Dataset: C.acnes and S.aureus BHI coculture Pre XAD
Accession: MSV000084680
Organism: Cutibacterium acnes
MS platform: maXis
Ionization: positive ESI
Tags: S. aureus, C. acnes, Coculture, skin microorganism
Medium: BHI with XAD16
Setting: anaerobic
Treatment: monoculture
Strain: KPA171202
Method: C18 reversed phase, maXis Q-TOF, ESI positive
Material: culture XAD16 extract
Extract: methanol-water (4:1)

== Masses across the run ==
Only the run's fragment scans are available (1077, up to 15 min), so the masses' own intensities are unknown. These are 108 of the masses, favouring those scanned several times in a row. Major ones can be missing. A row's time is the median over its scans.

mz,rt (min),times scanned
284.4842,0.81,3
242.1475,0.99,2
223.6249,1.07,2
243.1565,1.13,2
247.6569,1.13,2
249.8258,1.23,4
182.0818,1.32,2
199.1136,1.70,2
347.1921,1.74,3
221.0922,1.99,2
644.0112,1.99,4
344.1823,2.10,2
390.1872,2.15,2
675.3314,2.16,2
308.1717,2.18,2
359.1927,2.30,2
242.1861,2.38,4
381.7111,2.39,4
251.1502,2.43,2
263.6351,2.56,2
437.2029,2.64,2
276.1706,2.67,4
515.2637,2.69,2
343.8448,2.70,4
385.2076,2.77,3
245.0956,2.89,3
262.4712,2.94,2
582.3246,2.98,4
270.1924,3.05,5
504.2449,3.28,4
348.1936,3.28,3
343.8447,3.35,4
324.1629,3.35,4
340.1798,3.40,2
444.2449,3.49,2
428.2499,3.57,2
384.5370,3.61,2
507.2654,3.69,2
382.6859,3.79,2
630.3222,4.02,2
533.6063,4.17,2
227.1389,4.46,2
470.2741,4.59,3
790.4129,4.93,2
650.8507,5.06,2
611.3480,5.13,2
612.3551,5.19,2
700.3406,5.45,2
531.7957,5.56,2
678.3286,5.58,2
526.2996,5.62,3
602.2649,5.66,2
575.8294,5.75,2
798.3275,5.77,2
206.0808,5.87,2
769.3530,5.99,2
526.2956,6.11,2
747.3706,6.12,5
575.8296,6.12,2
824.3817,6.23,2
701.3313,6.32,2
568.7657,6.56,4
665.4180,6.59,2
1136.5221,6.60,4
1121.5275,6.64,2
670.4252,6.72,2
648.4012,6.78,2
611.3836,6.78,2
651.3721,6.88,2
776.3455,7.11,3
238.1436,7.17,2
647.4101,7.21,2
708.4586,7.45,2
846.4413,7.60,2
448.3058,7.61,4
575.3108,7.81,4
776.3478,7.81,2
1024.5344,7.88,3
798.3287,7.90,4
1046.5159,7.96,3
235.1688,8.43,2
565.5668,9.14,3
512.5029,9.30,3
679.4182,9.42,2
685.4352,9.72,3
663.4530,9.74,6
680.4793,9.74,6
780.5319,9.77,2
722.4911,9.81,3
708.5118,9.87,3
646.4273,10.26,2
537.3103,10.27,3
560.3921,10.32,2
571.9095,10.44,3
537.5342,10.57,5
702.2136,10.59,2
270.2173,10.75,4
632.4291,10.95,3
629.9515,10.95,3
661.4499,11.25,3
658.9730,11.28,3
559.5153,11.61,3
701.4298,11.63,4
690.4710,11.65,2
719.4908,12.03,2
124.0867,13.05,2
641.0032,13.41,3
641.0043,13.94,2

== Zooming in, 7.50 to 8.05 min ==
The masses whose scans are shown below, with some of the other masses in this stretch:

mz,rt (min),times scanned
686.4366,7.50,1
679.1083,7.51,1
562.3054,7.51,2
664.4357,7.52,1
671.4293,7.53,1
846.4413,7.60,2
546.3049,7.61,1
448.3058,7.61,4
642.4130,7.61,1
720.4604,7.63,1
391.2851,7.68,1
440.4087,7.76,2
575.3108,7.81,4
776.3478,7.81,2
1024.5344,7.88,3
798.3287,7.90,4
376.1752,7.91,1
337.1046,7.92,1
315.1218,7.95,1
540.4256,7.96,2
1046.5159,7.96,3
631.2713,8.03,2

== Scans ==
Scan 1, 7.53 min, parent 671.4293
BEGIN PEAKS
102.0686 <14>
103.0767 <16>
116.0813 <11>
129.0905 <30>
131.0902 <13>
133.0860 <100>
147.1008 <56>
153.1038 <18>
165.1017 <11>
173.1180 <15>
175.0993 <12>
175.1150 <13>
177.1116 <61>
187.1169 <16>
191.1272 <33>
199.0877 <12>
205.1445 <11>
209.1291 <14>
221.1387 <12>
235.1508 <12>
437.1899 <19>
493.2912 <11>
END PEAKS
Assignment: Fragments with one fitting formula: 133.0860 C6H13O3+, 116.0813 C4H10N3O+. Possible markers: 133.0860 (polyethylene glycol unit).

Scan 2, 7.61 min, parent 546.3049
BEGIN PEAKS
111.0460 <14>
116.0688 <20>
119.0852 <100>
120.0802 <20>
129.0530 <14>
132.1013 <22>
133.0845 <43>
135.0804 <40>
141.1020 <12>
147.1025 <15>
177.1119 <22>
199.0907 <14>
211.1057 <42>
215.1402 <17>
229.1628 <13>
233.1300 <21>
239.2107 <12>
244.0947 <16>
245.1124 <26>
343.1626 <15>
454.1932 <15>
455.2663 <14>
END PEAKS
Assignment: Tentative composition C30H44NO8+. A better scan would help confirm this. Estimated probability 0.79.
Fragment ions: 119.0852 C9H11+ | 135.0804 C9H11O+ | 244.0947 C11H16O6+• | 343.1626 C16H25NO7+•

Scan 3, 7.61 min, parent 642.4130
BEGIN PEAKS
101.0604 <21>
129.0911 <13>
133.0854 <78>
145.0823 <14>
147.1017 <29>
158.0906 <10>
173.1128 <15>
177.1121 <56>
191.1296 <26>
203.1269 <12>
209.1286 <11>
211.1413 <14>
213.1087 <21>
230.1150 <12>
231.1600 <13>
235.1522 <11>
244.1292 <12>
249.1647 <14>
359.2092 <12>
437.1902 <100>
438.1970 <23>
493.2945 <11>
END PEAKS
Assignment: Fragments with one fitting formula: 147.1017 C7H15O3+, 129.0911 C7H13O2+, 101.0604 C5H9O2+.

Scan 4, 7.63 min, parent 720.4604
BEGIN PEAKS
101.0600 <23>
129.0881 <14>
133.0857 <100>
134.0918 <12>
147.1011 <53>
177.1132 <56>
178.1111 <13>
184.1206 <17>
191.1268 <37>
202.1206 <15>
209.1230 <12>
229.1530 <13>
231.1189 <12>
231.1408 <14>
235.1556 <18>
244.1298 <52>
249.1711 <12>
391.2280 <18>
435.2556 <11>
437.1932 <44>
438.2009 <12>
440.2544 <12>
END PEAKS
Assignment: Fragments with one fitting formula: 101.0600 C5H9O2+.

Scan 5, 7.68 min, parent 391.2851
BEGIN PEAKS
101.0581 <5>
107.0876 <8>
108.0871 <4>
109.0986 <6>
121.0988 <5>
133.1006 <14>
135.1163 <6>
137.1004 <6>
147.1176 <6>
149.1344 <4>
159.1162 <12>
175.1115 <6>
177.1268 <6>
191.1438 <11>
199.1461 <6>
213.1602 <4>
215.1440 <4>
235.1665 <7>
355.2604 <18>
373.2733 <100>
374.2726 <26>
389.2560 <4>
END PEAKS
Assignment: C24H39O4+; most likely C24H38O4 as [M+H]+. No structure assigned. Estimated probability 0.80. Class: Steroids and steroid derivatives.
Fragment ions: 133.1006 C10H13+ | 135.1163 C10H15+ | 147.1176 C11H15+ | 159.1162 C12H15+ | 175.1115 C12H15O+ | 177.1268 C12H17O+ | 191.1438 C13H19O+ | 215.1440 C15H19O+ (loss of C9H20O3) | 355.2604 C24H35O2+ (loss of 2 H2O) | 373.2733 C24H37O3+ (loss of H2O)

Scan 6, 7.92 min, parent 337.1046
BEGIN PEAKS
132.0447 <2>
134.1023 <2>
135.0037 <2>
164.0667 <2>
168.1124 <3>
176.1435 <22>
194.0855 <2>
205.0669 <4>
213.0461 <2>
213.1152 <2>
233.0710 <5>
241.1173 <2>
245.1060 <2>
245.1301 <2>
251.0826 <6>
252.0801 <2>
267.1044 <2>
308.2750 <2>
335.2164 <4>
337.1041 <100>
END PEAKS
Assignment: Composition C18H18NaO5+; not identified further. Another ion of the same compound would help confirm this.

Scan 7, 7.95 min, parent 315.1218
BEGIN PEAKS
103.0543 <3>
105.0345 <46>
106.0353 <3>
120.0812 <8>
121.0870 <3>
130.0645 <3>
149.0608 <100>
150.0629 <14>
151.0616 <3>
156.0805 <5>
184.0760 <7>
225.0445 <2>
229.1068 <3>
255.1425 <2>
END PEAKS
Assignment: Composition C18H19O5+; not identified further. A better scan would help confirm this.

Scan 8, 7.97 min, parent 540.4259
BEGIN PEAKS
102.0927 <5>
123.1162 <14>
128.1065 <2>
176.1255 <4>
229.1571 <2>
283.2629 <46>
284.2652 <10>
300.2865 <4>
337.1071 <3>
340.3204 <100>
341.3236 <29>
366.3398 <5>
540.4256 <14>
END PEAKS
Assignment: C31H58NO6+; most likely C31H57NO6 as [M+H]+. No structure assigned. Estimated probability 0.79. Class: Fatty Acyls.
Ranked candidates for C31H57NO6 [M+H]+: CCCCCCCCCCCCCCCC(=O)OCCN1C(C)(C)CC(OC(=O)CCC(=O)O)CC1(C)C (in silico): 23% | not listed: 77%
Fragment ions: 123.1162 C9H15+ | 283.2629 C18H35O2+ | 340.3204 C21H42NO2+ | 540.4256 C31H58NO6+ precursor

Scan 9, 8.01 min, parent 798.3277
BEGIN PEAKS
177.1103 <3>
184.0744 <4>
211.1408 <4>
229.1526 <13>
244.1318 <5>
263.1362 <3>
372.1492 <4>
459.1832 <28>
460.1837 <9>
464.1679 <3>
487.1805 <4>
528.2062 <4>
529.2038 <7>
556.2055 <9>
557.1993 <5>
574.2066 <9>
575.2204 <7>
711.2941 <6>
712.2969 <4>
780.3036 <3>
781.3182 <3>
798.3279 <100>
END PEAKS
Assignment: C35H49N7NaO13+; most likely C35H49N7O13 as [M+Na]+. No structure assigned. Another ion of the same compound would help confirm this. Estimated probability 0.79.
Fragment ions: 229.1526 C9H22N2NaO3+ | 712.2969 C33H42N7O11+ | 798.3279 C35H49N7NaO13+ precursor

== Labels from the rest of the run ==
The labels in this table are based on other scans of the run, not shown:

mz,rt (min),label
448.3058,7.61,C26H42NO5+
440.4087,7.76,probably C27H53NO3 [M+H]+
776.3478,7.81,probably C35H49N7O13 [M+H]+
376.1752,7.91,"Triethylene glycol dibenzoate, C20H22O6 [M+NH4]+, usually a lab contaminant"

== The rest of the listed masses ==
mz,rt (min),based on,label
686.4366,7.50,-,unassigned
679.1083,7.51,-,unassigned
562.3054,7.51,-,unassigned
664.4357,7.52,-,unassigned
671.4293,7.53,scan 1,unassigned
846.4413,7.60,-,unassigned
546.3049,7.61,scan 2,tentatively C30H44NO8+
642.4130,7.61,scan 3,unassigned
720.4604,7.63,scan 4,unassigned
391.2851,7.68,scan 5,probably C24H38O4 [M+H]+
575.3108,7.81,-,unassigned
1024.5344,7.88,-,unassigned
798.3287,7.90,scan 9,probably C35H49N7O13 [M+Na]+
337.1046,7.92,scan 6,probably C18H18NaO5+
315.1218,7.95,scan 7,probably C18H19O5+
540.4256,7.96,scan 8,probably C31H57NO6 [M+H]+
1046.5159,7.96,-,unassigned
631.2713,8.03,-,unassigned